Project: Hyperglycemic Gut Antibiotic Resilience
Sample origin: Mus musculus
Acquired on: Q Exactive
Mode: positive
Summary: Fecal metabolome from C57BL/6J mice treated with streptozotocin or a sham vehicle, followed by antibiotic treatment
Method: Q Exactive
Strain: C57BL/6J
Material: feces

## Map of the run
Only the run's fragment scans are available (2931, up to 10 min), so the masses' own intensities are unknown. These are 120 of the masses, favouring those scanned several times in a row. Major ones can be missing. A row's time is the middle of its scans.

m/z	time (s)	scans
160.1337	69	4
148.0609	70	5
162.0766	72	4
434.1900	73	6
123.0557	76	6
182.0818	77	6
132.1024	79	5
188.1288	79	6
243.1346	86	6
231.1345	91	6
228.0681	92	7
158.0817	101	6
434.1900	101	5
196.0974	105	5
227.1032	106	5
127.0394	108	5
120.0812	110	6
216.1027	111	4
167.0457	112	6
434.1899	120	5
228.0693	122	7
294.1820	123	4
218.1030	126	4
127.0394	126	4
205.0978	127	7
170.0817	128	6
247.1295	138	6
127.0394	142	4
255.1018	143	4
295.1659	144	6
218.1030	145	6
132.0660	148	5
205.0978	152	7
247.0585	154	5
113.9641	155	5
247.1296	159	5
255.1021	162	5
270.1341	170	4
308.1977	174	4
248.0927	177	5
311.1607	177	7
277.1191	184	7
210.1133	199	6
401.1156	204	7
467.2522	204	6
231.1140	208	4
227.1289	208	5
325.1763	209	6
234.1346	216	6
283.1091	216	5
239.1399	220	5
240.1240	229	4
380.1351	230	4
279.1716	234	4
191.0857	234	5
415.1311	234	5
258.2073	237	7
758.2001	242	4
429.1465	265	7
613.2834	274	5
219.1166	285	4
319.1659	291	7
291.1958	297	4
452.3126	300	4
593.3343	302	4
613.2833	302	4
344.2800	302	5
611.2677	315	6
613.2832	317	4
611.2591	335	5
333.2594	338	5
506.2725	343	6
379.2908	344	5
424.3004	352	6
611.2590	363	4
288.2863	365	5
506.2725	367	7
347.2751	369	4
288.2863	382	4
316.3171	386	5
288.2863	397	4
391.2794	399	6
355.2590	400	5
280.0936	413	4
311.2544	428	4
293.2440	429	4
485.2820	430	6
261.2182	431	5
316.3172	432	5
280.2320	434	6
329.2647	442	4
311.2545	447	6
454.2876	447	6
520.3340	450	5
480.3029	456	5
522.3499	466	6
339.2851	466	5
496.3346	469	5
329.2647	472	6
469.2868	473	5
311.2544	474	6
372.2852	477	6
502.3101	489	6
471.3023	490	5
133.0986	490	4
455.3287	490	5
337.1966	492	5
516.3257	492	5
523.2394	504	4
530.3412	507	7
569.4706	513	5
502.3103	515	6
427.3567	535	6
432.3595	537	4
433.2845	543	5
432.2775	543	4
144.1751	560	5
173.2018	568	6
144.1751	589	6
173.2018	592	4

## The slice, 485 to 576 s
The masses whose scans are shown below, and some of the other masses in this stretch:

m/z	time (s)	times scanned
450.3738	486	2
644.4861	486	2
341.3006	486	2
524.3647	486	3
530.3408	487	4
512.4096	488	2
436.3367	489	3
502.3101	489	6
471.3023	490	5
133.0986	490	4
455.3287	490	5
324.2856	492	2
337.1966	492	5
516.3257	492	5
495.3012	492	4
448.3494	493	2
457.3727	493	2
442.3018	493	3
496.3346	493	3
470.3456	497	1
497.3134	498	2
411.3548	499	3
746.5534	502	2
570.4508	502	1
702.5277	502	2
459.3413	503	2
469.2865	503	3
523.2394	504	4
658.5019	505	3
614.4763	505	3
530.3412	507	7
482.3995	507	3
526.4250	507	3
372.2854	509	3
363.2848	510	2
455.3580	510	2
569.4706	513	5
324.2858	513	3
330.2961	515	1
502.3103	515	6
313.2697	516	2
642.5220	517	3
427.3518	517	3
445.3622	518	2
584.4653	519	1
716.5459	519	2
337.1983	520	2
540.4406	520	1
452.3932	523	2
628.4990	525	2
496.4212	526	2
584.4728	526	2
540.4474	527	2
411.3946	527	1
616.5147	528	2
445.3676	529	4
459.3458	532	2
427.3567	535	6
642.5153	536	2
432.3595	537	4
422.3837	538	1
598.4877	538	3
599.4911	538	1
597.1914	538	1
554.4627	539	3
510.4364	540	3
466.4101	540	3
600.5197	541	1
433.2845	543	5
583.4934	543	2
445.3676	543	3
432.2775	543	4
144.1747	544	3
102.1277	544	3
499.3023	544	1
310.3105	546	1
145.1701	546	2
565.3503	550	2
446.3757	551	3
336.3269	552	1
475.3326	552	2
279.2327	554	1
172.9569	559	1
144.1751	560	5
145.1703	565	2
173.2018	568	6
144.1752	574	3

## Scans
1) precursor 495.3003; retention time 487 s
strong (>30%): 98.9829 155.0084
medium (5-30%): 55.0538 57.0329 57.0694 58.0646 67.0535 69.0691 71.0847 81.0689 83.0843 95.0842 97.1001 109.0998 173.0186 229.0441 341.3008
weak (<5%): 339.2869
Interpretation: Fragments with one fitting formula: 58.0646 C3H8N+, 57.0694 C4H9+, 57.0329 C3H5O+, 55.0538 C4H7+.

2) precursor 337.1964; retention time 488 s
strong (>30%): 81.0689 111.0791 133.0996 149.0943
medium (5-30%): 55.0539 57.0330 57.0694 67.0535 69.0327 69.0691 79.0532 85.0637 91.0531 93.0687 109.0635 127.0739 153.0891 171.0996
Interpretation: Fragments with one fitting formula: 57.0694 C4H9+, 57.0330 C3H5O+, 55.0539 C4H7+.

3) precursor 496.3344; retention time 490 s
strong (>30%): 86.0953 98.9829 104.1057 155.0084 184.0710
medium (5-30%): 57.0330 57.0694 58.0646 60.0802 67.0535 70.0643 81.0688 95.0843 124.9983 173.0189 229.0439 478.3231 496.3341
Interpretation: Fragments with one fitting formula: 60.0802 C3H10N+, 58.0646 C3H8N+, 57.0694 C4H9+, 57.0330 C3H5O+.

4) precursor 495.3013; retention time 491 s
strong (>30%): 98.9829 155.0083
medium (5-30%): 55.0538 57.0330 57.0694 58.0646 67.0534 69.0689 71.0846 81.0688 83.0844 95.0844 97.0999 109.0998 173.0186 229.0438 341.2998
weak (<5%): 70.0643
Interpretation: Fragments with one fitting formula: 58.0646 C3H8N+, 57.0694 C4H9+, 57.0330 C3H5O+, 55.0538 C4H7+.

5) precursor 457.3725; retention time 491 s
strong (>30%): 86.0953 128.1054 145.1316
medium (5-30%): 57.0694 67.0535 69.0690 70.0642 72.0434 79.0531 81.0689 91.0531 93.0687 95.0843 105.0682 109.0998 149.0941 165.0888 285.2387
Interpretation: Fragments with one fitting formula: 57.0694 C4H9+.

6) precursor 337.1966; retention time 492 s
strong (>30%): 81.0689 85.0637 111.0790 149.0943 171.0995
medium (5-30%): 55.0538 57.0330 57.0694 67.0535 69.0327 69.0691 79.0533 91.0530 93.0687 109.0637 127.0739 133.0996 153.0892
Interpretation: Fragments with one fitting formula: 57.0694 C4H9+, 57.0330 C3H5O+, 55.0538 C4H7+.

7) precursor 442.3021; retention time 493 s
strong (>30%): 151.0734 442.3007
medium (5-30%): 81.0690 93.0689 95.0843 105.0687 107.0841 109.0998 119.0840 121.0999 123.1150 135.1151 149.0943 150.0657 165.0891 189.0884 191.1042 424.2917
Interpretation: Losses from the precursor: H2O to 424.2917.

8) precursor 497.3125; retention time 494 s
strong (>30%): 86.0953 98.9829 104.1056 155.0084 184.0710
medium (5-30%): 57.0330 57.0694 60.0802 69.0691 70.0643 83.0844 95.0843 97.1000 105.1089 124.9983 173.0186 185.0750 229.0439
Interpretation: Fragments with one fitting formula: 60.0802 C3H10N+, 57.0694 C4H9+, 57.0330 C3H5O+.

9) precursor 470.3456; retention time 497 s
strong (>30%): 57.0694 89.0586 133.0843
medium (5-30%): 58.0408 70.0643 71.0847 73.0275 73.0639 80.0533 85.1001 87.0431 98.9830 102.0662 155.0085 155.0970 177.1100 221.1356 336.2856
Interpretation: Fragments with one fitting formula: 102.0662 C3H8N3O+, 57.0694 C4H9+.

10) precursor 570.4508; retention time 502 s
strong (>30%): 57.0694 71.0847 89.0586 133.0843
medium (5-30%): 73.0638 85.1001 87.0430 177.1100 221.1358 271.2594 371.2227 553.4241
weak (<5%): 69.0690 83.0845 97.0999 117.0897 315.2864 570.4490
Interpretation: Losses from the precursor: NH3 to 553.4241. Fragments with one fitting formula: 57.0694 C4H9+.

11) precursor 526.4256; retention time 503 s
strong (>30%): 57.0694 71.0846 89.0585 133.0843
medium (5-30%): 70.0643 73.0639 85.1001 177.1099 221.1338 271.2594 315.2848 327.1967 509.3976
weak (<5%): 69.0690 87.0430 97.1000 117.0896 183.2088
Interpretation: Losses from the precursor: NH3 to 509.3976. Fragments with one fitting formula: 57.0694 C4H9+.

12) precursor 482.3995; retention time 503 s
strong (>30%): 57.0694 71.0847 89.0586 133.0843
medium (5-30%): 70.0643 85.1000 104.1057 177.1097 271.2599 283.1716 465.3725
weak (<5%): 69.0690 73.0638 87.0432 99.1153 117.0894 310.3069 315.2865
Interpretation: Losses from the precursor: NH3 to 465.3725. Fragments with one fitting formula: 57.0694 C4H9+.

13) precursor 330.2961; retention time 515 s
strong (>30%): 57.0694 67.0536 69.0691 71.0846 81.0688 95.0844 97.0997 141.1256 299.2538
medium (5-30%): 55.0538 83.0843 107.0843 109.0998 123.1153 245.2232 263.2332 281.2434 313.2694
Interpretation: Losses from the precursor: NH3 to 313.2694, CH5N to 299.2538. Fragments with one fitting formula: 57.0694 C4H9+, 55.0538 C4H7+.

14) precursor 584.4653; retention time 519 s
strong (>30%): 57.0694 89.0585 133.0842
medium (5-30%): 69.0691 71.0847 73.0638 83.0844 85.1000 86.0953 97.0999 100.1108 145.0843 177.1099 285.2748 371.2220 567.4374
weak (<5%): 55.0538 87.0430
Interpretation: Losses from the precursor: NH3 to 567.4374. Fragments with one fitting formula: 57.0694 C4H9+.

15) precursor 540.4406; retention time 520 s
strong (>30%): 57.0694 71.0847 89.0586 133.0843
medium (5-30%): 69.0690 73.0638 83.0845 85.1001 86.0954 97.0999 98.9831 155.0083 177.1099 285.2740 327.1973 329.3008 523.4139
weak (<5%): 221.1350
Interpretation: Losses from the precursor: NH3 to 523.4139. Fragments with one fitting formula: 57.0694 C4H9+.

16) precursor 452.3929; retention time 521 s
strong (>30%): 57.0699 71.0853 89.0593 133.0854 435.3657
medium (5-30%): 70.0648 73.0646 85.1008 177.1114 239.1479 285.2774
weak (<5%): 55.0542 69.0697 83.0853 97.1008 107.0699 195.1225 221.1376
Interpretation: [M+NH4]+ of C24H50O6; a weak lead is CCCCCCCCCCCCCCOCCOCCOCCOCCOCCO or something close to it. Likely class: Organooxygen compounds.
Peaks:
  57.0699 C4H9+
  71.0853 C5H11+
  73.0646 C4H9O+
  85.1008 C6H13+
  97.1008 C7H13+

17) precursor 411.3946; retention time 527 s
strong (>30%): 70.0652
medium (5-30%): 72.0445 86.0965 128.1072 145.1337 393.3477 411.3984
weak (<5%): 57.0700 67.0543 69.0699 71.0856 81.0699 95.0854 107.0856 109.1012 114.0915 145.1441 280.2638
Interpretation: Fragments with one fitting formula: 145.1337 C7H17N2O+, 128.1072 C7H14NO+, 86.0965 C5H12N+, 72.0445 C3H6NO+, 70.0652 C4H8N+. Possible markers: 86.0965 (leucine or isoleucine immonium), 70.0652 (proline immonium). Formula candidates: C25H51N2O2+, score 0.18.

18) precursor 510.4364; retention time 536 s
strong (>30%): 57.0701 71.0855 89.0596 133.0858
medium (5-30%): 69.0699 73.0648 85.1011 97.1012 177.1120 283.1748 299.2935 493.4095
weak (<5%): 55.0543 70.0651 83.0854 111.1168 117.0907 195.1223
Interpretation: [M+NH4]+ of C27H56O7; a weak lead is CCCCCCCCCCCCCCCOCCOCCOCCOCCOCCOCCO or something close to it.
Peaks:
  57.0701 C4H9+
  69.0699 C5H9+
  71.0855 C5H11+
  73.0648 C4H9O+
  83.0854 C6H11+
  85.1011 C6H13+
  97.1012 C7H13+
  283.1748 C12H27O7+
  493.4095 C27H57O7+ (loss of NH3)

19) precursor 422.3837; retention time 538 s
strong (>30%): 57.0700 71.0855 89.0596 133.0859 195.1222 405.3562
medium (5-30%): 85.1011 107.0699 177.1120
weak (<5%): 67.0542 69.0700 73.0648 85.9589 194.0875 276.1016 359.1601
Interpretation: [M+NH4]+ of C23H48O5; probably 2-[2-[2-(2-pentadecoxyethoxy)ethoxy]ethoxy]ethanol, CCCCCCCCCCCCCCCOCCOCCOCCOCCO or a near isomer. Likely class: Organooxygen compounds.
Peaks:
  57.0700 C4H9+
  67.0542 C5H7+
  69.0700 C5H9+
  71.0855 C5H11+
  73.0648 C4H9O+
  85.1011 C6H13+
  107.0699 C4H11O3+
  195.1222 C8H19O5+
  405.3562 C23H49O5+ (loss of NH3)

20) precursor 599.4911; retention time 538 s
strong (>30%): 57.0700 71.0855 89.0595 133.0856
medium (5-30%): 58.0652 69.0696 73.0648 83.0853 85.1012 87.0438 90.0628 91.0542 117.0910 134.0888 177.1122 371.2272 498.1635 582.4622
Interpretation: Tentative composition C31H68NO9+. What was isolated is the M+1 isotope of that ion.

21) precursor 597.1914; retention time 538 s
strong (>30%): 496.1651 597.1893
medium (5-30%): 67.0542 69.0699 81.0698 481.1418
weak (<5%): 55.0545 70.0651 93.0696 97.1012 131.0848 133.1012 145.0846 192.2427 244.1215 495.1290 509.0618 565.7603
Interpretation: Fragments with one fitting formula: 133.1012 C10H13+, 97.1012 C7H13+, 93.0696 C7H9+, 81.0698 C6H9+, 70.0651 C4H8N+, 69.0699 C5H9+, 67.0542 C5H7+, 55.0545 C4H7+.

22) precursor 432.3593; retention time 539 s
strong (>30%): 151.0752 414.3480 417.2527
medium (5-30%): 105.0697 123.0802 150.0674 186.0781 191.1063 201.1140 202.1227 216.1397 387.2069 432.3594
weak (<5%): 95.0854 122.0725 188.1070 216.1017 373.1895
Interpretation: Losses from the precursor: H2O to 414.3480. Fragments with one fitting formula: 105.0697 C8H9+.

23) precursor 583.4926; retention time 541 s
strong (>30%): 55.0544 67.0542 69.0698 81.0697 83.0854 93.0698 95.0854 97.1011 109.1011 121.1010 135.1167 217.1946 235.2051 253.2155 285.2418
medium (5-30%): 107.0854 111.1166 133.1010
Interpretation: Tentative composition C35H67O6+. This ion alone may not settle the call.
Peaks:
  55.0544 C4H7+
  67.0542 C5H7+
  69.0698 C5H9+
  81.0697 C6H9+
  83.0854 C6H11+
  93.0698 C7H9+
  95.0854 C7H11+
  97.1011 C7H13+
  107.0854 C8H11+
  109.1011 C8H13+
  111.1166 C8H15+
  121.1010 C9H13+
  133.1010 C10H13+
  135.1167 C10H15+
  217.1946 C16H25+
  235.2051 C16H27O+
  253.2155 C16H29O2+
  285.2418 C17H33O3+

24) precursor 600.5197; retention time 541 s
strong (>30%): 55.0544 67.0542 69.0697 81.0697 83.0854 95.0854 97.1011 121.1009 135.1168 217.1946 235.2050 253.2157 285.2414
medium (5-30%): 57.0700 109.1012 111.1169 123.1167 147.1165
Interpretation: C35H70NO6+; most likely C35H66O6 as [M+NH4]+. No structure assigned.
Peaks:
  55.0544 C4H7+
  57.0700 C4H9+
  67.0542 C5H7+
  69.0697 C5H9+
  81.0697 C6H9+
  83.0854 C6H11+
  95.0854 C7H11+
  97.1011 C7H13+
  109.1012 C8H13+
  111.1169 C8H15+
  121.1009 C9H13+
  123.1167 C9H15+
  135.1168 C10H15+
  147.1165 C11H15+
  217.1946 C16H25+
  235.2050 C16H27O+
  253.2157 C16H29O2+

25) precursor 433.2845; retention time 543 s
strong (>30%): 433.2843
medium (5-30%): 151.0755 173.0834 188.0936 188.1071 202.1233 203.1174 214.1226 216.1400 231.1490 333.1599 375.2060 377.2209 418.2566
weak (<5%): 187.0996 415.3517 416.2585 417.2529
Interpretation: The ion is C28H37N2O2+.
Peaks:
  151.0755 C9H11O2+
  173.0834 C11H11NO+•
  187.0996 C12H13NO+•
  188.1071 C12H14NO+
  202.1233 C13H16NO+
  203.1174 C12H15N2O+
  214.1226 C14H16NO+
  231.1490 C14H19N2O+
  333.1599 C21H21N2O2+ (loss of C7H16)
  375.2060 C24H27N2O2+ (loss of C4H10)
  416.2585 C28H34NO2+ (loss of NH3)
  417.2529 C27H33N2O2+ (loss of CH4)
  433.2843 precursor

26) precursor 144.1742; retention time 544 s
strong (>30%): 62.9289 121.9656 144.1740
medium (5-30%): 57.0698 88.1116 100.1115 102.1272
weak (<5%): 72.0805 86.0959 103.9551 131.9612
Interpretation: Tentative composition C9H22N+. Much of the strong signal is not assigned to this ion.

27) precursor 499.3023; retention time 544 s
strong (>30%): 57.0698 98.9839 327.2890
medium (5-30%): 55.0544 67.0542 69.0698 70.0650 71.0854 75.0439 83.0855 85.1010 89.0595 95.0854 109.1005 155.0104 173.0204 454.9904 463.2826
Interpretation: A weak lead: LPG 17:0, C23H47O9P, [M+H]+.
Peaks:
  55.0544 C4H7+
  57.0698 C4H9+
  67.0542 C5H7+
  69.0698 C5H9+
  71.0854 C5H11+
  75.0439 C3H7O2+
  83.0855 C6H11+
  85.1010 C6H13+
  89.0595 C4H9O2+
  95.0854 C7H11+
  98.9839 H4O4P+
  109.1005 C8H13+
  155.0104 C3H8O5P+
  173.0204 C3H10O6P+
  327.2890 C20H39O3+ (loss of C3H9O6P)
  463.2826 C23H44O7P+ (loss of 2 H2O)

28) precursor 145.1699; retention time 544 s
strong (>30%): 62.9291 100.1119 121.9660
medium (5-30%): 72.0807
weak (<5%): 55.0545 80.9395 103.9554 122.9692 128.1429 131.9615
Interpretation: C8H21N2+; most likely C8H20N2 as [M+H]+. No structure assigned. Much of the strong signal is not assigned to this ion.

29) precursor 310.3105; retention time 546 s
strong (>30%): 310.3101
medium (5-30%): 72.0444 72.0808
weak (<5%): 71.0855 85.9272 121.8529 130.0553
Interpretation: C20H40NO+; most likely C20H39NO as [M+H]+. No structure assigned. Likely class: Pyrrolidines.
Possible structures for C20H39NO [M+H]+ (probability):
  1-Hexadecanoylpyrrolidine, CCCCCCCCCCCCCCCC(=O)N1CCCC1 49%
  other 51%
Peaks:
  71.0855 C5H11+
  72.0444 C3H6NO+
  72.0808 C4H10N+
  310.3101 precursor

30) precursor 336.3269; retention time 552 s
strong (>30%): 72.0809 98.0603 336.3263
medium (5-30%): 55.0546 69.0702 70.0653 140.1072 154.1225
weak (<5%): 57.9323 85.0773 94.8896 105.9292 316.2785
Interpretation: C22H42NO+; most likely C22H41NO as [M+H]+. No structure assigned. Likely class: Pyrrolidines.
Peaks:
  55.0546 C4H7+
  69.0702 C5H9+
  70.0653 C4H8N+
  72.0809 C4H10N+
  98.0603 C5H8NO+
  140.1072 C8H14NO+ (loss of C14H28)
  154.1225 C9H16NO+ (loss of C13H26)
  336.3263 precursor

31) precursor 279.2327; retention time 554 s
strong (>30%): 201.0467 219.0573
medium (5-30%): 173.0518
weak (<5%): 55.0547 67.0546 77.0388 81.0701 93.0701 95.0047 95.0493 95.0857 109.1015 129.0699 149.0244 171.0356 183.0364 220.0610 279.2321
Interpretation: The ion is C18H31O2+. This scan alone may not settle the call.

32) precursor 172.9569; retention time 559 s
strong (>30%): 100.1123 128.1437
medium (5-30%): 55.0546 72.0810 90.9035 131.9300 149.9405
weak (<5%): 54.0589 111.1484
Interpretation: Unknown.

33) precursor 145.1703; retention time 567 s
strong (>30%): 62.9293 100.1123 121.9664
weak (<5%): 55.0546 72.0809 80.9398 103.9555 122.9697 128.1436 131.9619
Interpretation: C8H21N2+; most likely C8H20N2 as [M+H]+. No structure assigned. Much of the strong signal is not assigned to this ion.

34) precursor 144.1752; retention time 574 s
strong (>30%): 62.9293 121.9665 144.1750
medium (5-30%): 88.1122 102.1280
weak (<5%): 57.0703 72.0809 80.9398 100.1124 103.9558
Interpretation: Tentative composition C9H22N+. Much of the strong signal is not assigned to this ion.

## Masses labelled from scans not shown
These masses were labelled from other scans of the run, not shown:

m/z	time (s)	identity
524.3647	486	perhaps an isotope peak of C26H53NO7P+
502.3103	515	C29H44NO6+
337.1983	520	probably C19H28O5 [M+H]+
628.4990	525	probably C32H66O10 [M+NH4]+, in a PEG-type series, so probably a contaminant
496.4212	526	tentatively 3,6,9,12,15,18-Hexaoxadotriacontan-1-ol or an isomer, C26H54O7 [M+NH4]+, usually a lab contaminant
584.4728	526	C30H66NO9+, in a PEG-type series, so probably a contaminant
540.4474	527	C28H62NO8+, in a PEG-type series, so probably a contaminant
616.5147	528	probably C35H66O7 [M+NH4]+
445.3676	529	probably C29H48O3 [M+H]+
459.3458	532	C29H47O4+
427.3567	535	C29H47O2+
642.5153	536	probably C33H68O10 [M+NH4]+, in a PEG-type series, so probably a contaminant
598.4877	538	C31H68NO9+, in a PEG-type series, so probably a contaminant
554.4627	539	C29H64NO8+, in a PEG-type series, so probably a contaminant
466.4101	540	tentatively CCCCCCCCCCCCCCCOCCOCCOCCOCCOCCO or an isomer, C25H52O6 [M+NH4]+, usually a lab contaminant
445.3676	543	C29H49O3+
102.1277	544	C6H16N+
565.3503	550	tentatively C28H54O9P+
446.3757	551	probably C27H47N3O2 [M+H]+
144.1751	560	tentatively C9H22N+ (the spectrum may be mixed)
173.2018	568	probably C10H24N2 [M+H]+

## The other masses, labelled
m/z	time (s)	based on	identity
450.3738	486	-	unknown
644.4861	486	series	likely a PEG-type polymer or detergent, one of a series 44.026 Da apart in neutral mass
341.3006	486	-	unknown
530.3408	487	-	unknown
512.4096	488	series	likely a PEG-type polymer or detergent, one of a series 44.026 Da apart in neutral mass
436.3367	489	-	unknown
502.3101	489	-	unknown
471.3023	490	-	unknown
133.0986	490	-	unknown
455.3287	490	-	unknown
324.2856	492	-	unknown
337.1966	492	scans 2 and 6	unknown
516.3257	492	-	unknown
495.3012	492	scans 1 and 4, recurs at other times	unknown (perhaps background, or a peak's tail)
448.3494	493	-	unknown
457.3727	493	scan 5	unknown
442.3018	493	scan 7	unknown
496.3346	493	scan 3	unknown
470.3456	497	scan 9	unknown
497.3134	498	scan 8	unknown
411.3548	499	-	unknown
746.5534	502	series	likely a PEG-type polymer or detergent, one of a series 44.026 Da apart in neutral mass
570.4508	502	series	likely a PEG-type polymer or detergent, one of a series 44.026 Da apart in neutral mass
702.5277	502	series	likely a PEG-type polymer or detergent, one of a series 44.026 Da apart in neutral mass
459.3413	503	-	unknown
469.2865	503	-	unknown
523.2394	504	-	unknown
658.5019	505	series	likely a PEG-type polymer or detergent, one of a series 44.026 Da apart in neutral mass
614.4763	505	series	likely a PEG-type polymer or detergent, one of a series 44.026 Da apart in neutral mass
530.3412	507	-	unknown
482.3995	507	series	likely a PEG-type polymer or detergent, one of a series 44.026 Da apart in neutral mass
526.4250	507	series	likely a PEG-type polymer or detergent, one of a series 44.026 Da apart in neutral mass
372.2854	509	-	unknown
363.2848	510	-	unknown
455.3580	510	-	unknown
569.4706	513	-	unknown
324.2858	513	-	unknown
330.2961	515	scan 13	unknown
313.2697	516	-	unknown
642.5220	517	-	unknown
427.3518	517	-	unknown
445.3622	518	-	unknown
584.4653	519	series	likely a PEG-type polymer or detergent, one of a series 44.026 Da apart in neutral mass
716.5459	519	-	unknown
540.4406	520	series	likely a PEG-type polymer or detergent, one of a series 44.026 Da apart in neutral mass
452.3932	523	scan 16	tentatively CCCCCCCCCCCCCCOCCOCCOCCOCCOCCO or an isomer, C24H50O6 [M+NH4]+, usually a lab contaminant
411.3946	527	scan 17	unknown
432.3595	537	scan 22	unknown
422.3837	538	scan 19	likely 2-[2-[2-(2-pentadecoxyethoxy)ethoxy]ethoxy]ethanol or an isomer, C23H48O5 [M+NH4]+, usually a lab contaminant
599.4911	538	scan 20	perhaps an isotope peak of C31H68NO9+
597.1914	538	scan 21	unknown
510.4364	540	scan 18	tentatively CCCCCCCCCCCCCCCOCCOCCOCCOCCOCCOCCO or an isomer, C27H56O7 [M+NH4]+, usually a lab contaminant
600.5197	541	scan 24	probably C35H66O6 [M+NH4]+
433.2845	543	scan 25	C28H37N2O2+
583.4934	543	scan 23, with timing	probably [M+H]+ of the molecule that gives 600.5197 (C35H66O6)
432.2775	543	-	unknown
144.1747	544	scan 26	tentatively C9H22N+ (the spectrum may be mixed)
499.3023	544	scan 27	tentatively LPG 17:0, C23H47O9P [M+H]+
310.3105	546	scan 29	probably C20H39NO [M+H]+
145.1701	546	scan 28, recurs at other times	probably C8H20N2 [M+H]+ (the spectrum may be mixed) (perhaps background, or a peak's tail)
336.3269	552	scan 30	probably C22H41NO [M+H]+
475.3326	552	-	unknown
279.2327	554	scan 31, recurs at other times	probably C18H31O2+ (perhaps background, or a peak's tail)
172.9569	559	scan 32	unknown
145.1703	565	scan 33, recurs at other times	probably C8H20N2 [M+H]+ (the spectrum may be mixed) (perhaps background, or a peak's tail)
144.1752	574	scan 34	tentatively C9H22N+ (the spectrum may be mixed)

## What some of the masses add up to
- At 541 s, 2 masses probably come from one molecule, C35H66O6: 600.5197 [M+NH4]+ and 583.4934 [M+H]+.